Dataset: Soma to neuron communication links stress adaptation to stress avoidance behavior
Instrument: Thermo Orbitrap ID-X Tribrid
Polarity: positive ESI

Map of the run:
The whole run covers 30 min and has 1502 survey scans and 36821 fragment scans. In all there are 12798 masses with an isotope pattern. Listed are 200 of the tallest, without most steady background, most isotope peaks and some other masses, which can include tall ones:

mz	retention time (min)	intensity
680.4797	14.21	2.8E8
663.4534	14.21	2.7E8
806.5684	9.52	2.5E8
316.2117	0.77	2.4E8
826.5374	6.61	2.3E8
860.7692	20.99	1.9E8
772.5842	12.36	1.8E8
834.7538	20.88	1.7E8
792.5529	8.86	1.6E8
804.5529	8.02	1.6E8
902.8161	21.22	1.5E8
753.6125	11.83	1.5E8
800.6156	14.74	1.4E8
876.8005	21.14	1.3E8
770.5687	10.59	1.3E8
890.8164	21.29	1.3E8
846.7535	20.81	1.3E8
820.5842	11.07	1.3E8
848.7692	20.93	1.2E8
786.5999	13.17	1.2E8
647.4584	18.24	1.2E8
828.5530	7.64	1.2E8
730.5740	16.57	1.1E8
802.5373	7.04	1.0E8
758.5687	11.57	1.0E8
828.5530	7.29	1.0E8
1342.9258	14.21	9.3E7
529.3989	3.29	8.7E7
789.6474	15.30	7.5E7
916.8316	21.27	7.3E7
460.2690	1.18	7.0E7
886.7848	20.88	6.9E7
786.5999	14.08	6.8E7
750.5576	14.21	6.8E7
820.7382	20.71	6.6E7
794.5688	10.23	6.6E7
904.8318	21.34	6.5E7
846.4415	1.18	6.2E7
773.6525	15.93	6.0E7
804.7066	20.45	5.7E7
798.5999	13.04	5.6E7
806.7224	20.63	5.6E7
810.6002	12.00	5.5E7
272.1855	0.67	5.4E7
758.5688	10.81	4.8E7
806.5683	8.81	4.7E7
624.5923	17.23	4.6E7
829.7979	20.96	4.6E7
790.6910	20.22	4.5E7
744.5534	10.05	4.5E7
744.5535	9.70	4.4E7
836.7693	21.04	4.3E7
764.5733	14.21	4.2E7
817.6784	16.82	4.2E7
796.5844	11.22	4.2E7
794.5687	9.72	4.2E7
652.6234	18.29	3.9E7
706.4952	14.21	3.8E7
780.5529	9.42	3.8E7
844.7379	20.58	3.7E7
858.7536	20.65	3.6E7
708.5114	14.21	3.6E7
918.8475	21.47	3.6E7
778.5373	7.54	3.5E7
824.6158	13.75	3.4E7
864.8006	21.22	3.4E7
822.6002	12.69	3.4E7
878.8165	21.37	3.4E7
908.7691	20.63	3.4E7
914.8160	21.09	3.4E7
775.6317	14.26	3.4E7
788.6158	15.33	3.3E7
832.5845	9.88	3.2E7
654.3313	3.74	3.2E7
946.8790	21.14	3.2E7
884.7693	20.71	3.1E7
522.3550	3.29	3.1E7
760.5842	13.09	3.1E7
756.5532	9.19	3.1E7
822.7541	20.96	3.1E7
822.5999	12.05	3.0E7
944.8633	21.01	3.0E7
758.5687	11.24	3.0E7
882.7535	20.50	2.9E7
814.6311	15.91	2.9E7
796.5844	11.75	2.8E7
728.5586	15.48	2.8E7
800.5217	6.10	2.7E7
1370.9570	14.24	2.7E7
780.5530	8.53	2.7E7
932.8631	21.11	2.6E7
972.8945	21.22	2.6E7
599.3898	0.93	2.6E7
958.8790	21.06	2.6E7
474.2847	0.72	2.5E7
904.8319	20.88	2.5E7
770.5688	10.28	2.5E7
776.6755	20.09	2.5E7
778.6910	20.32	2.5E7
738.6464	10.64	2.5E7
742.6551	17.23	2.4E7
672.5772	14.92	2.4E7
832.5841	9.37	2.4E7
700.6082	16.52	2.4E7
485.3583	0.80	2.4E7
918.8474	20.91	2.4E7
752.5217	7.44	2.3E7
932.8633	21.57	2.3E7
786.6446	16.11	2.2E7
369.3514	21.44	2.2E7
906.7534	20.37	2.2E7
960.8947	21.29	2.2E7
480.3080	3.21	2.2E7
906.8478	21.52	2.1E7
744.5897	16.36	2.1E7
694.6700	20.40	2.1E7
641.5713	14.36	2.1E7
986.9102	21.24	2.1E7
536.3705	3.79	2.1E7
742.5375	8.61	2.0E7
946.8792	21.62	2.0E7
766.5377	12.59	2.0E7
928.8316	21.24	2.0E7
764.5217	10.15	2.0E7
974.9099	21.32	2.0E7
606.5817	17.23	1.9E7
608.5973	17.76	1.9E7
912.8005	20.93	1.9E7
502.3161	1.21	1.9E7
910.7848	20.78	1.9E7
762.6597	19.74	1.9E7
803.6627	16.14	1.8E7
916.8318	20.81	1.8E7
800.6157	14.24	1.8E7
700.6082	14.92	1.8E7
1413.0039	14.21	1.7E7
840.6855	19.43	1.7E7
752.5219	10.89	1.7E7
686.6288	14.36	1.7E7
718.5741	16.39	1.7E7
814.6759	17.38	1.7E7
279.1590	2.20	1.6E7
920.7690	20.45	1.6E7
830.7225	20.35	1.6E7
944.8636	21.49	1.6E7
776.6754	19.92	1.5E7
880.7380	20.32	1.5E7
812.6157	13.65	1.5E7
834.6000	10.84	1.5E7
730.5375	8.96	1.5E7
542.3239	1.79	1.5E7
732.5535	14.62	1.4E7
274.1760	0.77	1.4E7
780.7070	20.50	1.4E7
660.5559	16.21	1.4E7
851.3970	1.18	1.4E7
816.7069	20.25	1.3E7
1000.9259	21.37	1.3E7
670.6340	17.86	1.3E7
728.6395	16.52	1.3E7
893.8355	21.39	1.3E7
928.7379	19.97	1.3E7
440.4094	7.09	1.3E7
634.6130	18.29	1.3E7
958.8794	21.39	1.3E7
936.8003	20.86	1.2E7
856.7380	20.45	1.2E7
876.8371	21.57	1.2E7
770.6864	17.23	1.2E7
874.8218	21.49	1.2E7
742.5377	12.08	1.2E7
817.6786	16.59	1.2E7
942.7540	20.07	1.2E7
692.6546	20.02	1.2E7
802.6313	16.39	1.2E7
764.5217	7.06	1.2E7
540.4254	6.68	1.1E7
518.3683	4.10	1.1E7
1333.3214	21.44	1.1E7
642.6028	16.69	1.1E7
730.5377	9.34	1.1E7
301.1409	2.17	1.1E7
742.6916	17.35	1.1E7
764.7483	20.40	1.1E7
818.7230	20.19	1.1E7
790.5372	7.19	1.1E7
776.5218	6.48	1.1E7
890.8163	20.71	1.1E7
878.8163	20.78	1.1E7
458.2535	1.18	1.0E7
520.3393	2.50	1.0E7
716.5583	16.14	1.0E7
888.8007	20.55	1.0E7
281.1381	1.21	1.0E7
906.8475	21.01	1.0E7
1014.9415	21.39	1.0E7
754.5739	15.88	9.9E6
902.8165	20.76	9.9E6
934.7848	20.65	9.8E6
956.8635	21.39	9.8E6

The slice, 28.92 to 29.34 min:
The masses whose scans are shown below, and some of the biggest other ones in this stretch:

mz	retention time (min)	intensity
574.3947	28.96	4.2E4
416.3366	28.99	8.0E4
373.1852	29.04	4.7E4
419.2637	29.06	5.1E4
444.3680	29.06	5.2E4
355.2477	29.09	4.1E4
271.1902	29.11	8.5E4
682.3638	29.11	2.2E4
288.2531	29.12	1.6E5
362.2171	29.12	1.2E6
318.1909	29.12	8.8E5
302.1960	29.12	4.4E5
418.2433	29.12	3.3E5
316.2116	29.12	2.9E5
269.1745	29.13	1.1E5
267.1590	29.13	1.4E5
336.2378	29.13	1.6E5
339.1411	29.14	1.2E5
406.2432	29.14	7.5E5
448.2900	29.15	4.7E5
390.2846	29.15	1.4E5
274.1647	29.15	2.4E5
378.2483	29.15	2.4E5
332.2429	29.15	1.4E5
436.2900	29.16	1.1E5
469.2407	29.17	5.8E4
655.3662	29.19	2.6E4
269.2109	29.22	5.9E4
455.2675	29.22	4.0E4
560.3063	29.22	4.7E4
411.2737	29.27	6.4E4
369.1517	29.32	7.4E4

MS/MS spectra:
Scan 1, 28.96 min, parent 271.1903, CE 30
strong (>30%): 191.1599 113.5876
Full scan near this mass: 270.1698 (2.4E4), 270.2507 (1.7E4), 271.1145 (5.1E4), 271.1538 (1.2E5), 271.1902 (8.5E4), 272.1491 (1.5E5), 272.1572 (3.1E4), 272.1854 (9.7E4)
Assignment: The ion is C15H27O4+. This scan alone may not settle the call. Some main peaks are unassigned, so the spectrum may be mixed. The spectrum may be mixed.

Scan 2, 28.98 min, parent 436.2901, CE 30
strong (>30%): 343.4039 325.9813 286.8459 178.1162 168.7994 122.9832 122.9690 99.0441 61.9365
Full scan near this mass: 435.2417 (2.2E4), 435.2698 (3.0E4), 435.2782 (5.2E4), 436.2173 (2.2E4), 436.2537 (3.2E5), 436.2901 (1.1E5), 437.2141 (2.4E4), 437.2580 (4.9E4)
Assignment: Ion formula probably C21H42NO8+. This ion alone may not settle the call. Some main peaks are unassigned, so the spectrum may be mixed. The spectrum may be mixed.

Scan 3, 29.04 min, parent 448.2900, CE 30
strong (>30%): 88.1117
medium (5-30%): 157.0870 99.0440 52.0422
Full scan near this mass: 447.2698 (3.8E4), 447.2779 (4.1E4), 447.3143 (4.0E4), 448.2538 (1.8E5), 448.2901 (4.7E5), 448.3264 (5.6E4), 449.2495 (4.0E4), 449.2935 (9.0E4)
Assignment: The ion is C22H42NO8+. This scan alone may not settle the call. Confidence 0.91.
Peaks: 99.0440 C5H7O2+

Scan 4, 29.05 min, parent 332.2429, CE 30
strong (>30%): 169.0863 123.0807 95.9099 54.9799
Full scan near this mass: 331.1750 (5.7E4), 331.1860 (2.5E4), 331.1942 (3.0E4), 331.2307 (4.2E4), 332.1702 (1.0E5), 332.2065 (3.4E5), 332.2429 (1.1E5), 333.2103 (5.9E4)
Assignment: Ion formula probably C17H34NO5+. This scan alone may not settle the call. Confidence 0.90. The spectrum may be mixed.
Peaks: 123.0807 C8H11O+; 169.0863 C9H13O3+

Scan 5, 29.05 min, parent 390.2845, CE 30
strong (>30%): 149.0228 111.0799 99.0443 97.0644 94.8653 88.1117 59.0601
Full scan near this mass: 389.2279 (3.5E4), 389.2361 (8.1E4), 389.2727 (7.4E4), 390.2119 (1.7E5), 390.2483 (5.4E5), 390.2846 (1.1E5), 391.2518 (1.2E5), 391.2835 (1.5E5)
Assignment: Ion formula probably C20H40NO6+. This scan alone may not settle the call. Confidence 0.85. The spectrum may be mixed.
Peaks: 88.1117 C5H14N+; 97.0644 C6H9O+; 99.0443 C5H7O2+; 111.0799 C7H11O+; 149.0228 C8H5O3+

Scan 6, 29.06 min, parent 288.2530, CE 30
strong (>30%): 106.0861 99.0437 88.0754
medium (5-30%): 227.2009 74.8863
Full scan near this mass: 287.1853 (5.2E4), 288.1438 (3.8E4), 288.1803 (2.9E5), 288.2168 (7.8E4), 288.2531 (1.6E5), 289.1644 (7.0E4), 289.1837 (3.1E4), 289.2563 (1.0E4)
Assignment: Tentatively Lauryl diethanolamide, CCCCCCCCCCCC(=O)N(CCO)CCO or a related isomer (C16H33NO3, [M+H]+). Confidence 0.67. The spectrum may be mixed.
Peaks: 88.0754 C4H10NO+; 99.0437 C5H7O2+; 106.0861 C4H12NO2+; 227.2009 C14H27O2+
Chance of each structure for C16H33NO3 [M+H]+: Lauryl diethanolamide, CCCCCCCCCCCC(=O)N(CCO)CCO 0.32; other 0.68

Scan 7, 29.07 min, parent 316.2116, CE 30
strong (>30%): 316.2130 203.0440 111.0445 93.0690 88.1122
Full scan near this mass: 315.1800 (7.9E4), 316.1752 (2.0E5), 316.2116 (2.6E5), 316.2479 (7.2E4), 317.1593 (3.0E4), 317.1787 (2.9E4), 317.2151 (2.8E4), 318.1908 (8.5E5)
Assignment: Ion formula probably C16H30NO5+. Confidence 0.65. The spectrum may be mixed.
Peaks: 88.1122 C5H14N+; 93.0690 C7H9+; 111.0445 C6H7O2+; 316.2130 C16H30NO5+ (precursor)

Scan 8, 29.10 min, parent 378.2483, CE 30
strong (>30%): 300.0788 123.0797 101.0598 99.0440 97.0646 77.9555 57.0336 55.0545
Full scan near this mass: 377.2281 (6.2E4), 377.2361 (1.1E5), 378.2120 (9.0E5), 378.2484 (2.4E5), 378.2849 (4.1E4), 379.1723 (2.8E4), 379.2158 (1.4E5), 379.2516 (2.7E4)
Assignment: The ion is C18H36NO7+. Confidence 0.92.
Peaks: 55.0545 C4H7+; 57.0336 C3H5O+; 97.0646 C6H9O+; 99.0440 C5H7O2+; 101.0598 C5H9O2+; 123.0797 C8H11O+

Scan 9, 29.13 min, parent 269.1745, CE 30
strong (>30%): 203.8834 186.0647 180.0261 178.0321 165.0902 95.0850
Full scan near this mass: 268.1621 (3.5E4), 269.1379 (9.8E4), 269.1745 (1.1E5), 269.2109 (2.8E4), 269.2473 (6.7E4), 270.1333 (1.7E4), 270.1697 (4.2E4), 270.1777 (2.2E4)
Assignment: Ion formula probably C15H25O4+. Some main peaks are unassigned, so the spectrum may be mixed. The spectrum may be mixed.

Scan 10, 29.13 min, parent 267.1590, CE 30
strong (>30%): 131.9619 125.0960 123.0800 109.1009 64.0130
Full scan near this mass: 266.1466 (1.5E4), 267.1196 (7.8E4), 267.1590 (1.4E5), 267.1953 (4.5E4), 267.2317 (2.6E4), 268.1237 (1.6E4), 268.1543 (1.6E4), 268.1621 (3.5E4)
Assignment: The ion is C15H23O4+. Confidence 0.96.
Peaks: 109.1009 C8H13+; 123.0800 C8H11O+; 125.0960 C8H13O+

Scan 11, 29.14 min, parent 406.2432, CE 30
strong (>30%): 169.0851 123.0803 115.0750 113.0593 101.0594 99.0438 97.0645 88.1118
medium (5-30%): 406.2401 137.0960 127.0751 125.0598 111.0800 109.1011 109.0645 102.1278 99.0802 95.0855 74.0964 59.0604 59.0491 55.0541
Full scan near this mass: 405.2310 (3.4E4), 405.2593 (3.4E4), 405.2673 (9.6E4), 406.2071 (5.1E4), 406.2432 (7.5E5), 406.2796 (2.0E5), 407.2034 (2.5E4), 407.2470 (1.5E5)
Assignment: Ion formula probably C19H36NO8+. Confidence 0.76.
Peaks: 55.0541 C4H7+; 59.0491 C3H7O+; 95.0855 C7H11+; 97.0645 C6H9O+; 99.0438 C5H7O2+; 99.0802 C6H11O+; 101.0594 C5H9O2+; 109.0645 C7H9O+; 109.1011 C8H13+; 111.0800 C7H11O+; 113.0593 C6H9O2+; 115.0750 C6H11O2+; 123.0803 C8H11O+; 125.0598 C7H9O2+; 127.0751 C7H11O2+; 137.0960 C9H13O+; 169.0851 C9H13O3+; 406.2401 C19H36NO8+ (precursor)

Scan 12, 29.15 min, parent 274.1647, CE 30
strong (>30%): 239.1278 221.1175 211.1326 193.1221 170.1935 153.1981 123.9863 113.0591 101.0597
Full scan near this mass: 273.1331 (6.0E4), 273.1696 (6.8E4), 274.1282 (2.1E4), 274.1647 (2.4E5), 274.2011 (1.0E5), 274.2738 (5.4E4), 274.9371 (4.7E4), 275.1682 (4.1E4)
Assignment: Ion C13H24NO5+, likely [M+NH4]+ of C13H20O5; structure open. Confidence 0.92.
Peaks: 101.0597 C5H9O2+; 113.0591 C6H9O2+; 193.1221 C12H17O2+; 211.1326 C12H19O3+; 221.1175 C13H17O3+; 239.1278 C13H19O4+

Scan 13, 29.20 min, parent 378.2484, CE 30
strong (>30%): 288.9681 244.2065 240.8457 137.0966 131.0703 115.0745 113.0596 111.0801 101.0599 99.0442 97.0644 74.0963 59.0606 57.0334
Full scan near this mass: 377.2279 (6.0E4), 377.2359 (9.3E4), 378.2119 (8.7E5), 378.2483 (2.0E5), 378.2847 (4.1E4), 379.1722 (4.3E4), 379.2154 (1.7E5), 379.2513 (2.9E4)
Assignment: The ion is C18H36NO7+. Confidence 0.90.
Peaks: 57.0334 C3H5O+; 97.0644 C6H9O+; 99.0442 C5H7O2+; 101.0599 C5H9O2+; 111.0801 C7H11O+; 113.0596 C6H9O2+; 115.0745 C6H11O2+; 131.0703 C6H11O3+; 137.0966 C9H13O+; 244.2065 C17H26N+

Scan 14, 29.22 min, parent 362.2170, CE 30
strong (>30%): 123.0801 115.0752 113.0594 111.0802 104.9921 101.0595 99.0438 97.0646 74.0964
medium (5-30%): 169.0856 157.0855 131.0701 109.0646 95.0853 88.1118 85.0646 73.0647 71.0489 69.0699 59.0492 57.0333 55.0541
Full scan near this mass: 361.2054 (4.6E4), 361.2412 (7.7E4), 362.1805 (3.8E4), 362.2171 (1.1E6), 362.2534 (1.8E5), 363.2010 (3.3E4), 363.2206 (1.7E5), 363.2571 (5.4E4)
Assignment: The ion is C17H32NO7+. Confidence 0.98.
Peaks: 55.0541 C4H7+; 57.0333 C3H5O+; 59.0492 C3H7O+; 69.0699 C5H9+; 71.0489 C4H7O+; 73.0647 C4H9O+; 85.0646 C5H9O+; 95.0853 C7H11+; 97.0646 C6H9O+; 99.0438 C5H7O2+; 101.0595 C5H9O2+; 109.0646 C7H9O+; 111.0802 C7H11O+; 113.0594 C6H9O2+; 115.0752 C6H11O2+; 123.0801 C8H11O+; 131.0701 C6H11O3+; 157.0855 C8H13O3+; 169.0856 C9H13O3+

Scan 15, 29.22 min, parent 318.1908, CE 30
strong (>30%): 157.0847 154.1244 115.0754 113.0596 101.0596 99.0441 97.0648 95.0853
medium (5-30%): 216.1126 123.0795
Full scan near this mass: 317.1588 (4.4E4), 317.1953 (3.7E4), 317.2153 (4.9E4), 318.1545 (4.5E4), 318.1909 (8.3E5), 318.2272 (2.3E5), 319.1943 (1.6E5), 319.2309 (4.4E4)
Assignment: Ion formula probably C15H28NO6+. Confidence 0.87.
Peaks: 95.0853 C7H11+; 97.0648 C6H9O+; 99.0441 C5H7O2+; 101.0596 C5H9O2+; 113.0596 C6H9O2+; 115.0754 C6H11O2+; 123.0795 C8H11O+; 157.0847 C8H13O3+

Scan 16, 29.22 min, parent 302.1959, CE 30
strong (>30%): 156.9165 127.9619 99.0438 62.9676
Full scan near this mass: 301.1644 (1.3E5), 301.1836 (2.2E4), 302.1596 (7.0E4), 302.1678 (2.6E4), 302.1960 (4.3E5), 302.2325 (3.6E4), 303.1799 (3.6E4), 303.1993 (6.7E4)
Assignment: Ion formula probably C15H28NO5+. Some main peaks are unassigned, so the spectrum may be mixed.

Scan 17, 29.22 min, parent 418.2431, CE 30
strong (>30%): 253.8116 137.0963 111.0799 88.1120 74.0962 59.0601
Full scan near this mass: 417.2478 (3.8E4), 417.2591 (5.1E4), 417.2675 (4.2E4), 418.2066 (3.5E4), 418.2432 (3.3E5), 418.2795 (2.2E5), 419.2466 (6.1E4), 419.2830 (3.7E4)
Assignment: Ion formula probably C20H36NO8+. This ion alone may not settle the call. Confidence 0.81.
Peaks: 74.0962 C4H12N+; 88.1120 C5H14N+; 111.0799 C7H11O+; 137.0963 C9H13O+

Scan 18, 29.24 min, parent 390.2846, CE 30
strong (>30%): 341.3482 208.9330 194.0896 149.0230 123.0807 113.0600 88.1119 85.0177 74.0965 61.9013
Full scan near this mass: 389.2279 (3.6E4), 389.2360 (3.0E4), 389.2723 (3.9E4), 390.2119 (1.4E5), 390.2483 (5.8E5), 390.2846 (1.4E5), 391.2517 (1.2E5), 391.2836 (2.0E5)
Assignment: Ion formula probably C20H40NO6+. This scan alone may not settle the call. Confidence 0.83. The spectrum may be mixed.
Peaks: 74.0965 C4H12N+; 88.1119 C5H14N+; 113.0600 C6H9O2+; 123.0807 C8H11O+; 149.0230 C8H5O3+

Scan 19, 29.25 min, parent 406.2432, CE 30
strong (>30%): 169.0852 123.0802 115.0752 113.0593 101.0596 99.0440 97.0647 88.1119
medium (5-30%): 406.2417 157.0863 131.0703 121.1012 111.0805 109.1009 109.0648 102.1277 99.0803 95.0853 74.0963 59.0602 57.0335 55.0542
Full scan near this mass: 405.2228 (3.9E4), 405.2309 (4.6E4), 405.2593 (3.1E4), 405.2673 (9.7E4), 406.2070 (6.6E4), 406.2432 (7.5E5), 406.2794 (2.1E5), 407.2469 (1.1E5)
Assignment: Ion formula probably C19H36NO8+. Confidence 0.76.
Peaks: 55.0542 C4H7+; 57.0335 C3H5O+; 95.0853 C7H11+; 97.0647 C6H9O+; 99.0440 C5H7O2+; 99.0803 C6H11O+; 101.0596 C5H9O2+; 109.0648 C7H9O+; 109.1009 C8H13+; 111.0805 C7H11O+; 113.0593 C6H9O2+; 115.0752 C6H11O2+; 121.1012 C9H13+; 123.0802 C8H11O+; 131.0703 C6H11O3+; 157.0863 C8H13O3+; 169.0852 C9H13O3+; 406.2417 C19H36NO8+ (precursor)

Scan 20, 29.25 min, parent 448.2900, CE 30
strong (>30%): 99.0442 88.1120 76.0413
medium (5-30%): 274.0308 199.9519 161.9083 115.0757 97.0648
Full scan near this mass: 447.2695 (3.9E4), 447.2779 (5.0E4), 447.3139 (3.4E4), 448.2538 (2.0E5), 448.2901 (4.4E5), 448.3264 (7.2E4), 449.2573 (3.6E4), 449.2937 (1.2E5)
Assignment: The ion is C22H42NO8+. This scan alone may not settle the call. Confidence 0.91.
Peaks: 97.0648 C6H9O+; 99.0442 C5H7O2+; 115.0757 C6H11O2+

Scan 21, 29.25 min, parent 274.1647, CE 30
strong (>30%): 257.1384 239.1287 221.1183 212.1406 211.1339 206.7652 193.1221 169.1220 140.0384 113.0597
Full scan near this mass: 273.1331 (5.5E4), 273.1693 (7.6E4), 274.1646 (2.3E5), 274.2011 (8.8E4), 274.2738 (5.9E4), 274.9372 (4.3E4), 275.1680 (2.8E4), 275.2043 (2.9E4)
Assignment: Ion C13H24NO5+, likely [M+NH4]+ of C13H20O5; structure open. Confidence 0.95.
Peaks: 113.0597 C6H9O2+; 169.1220 C10H17O2+; 193.1221 C12H17O2+; 257.1384 C13H21O5+

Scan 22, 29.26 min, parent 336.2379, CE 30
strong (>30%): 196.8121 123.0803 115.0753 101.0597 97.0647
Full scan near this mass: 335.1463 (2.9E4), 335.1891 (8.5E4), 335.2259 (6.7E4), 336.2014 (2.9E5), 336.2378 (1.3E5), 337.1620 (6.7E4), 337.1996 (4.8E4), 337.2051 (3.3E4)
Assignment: The ion is C16H34NO6+. Confidence 0.92.
Peaks: 97.0647 C6H9O+; 101.0597 C5H9O2+; 115.0753 C6H11O2+; 123.0803 C8H11O+

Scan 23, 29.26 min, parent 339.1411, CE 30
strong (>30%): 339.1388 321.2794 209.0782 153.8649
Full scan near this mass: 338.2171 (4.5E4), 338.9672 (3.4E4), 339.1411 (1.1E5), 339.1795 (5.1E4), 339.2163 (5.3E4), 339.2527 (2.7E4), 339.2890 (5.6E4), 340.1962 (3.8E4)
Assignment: The ion is C15H24NaO7+. This ion alone may not settle the call. The spectrum may be mixed.

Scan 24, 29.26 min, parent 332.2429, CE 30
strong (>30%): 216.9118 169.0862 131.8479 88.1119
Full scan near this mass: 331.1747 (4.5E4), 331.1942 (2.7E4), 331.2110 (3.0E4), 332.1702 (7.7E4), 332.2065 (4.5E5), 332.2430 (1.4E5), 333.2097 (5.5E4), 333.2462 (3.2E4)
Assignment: Ion formula probably C17H34NO5+. Confidence 0.64. The spectrum may be mixed.
Peaks: 88.1119 C5H14N+; 169.0862 C9H13O3+

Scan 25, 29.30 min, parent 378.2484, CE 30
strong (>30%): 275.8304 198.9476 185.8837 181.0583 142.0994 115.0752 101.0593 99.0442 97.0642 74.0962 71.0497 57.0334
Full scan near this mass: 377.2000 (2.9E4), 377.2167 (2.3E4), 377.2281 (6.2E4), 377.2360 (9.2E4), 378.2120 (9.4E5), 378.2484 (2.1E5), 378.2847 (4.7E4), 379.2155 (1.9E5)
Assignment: The ion is C18H36NO7+. Confidence 0.90.
Peaks: 57.0334 C3H5O+; 71.0497 C4H7O+; 97.0642 C6H9O+; 99.0442 C5H7O2+; 101.0593 C5H9O2+; 115.0752 C6H11O2+

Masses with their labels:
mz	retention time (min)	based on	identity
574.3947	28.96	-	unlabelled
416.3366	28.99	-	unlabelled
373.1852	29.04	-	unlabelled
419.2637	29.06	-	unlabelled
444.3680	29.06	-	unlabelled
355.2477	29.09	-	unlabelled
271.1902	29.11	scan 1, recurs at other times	probably C15H27O4+ (the spectrum may be mixed) (perhaps background, or a peak's tail)
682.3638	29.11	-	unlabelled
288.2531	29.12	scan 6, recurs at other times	tentatively Lauryl diethanolamide or an isomer, C16H33NO3 [M+H]+ (the spectrum may be mixed), usually a lab contaminant (perhaps background, or a peak's tail)
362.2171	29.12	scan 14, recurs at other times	C17H32NO7+ (perhaps background, or a peak's tail)
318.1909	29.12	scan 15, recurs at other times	tentatively C15H28NO6+ (perhaps background, or a peak's tail)
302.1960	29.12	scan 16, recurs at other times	tentatively C15H28NO5+ (the spectrum may be mixed) (perhaps background, or a peak's tail)
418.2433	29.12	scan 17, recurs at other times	tentatively C20H36NO8+ (perhaps background, or a peak's tail)
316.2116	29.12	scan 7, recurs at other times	tentatively C16H30NO5+ (the spectrum may be mixed) (perhaps background, or a peak's tail)
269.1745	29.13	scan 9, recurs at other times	tentatively C15H25O4+ (the spectrum may be mixed) (perhaps background, or a peak's tail)
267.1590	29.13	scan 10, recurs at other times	C15H23O4+ (perhaps background, or a peak's tail)
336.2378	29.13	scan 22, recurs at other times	C16H34NO6+ (perhaps background, or a peak's tail)
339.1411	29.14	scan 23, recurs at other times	probably C15H24NaO7+ (the spectrum may be mixed) (perhaps background, or a peak's tail)
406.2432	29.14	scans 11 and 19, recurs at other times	tentatively C19H36NO8+ (perhaps background, or a peak's tail)
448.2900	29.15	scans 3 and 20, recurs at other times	probably C22H42NO8+ (perhaps background, or a peak's tail)
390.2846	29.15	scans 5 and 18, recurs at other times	tentatively C20H40NO6+ (the spectrum may be mixed) (perhaps background, or a peak's tail)
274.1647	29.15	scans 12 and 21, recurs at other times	probably C13H20O5 [M+NH4]+ (perhaps background, or a peak's tail)
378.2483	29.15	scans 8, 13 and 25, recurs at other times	C18H36NO7+ (perhaps background, or a peak's tail)
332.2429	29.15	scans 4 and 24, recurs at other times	tentatively C17H34NO5+ (the spectrum may be mixed) (perhaps background, or a peak's tail)
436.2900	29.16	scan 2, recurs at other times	tentatively C21H42NO8+ (the spectrum may be mixed) (perhaps background, or a peak's tail)
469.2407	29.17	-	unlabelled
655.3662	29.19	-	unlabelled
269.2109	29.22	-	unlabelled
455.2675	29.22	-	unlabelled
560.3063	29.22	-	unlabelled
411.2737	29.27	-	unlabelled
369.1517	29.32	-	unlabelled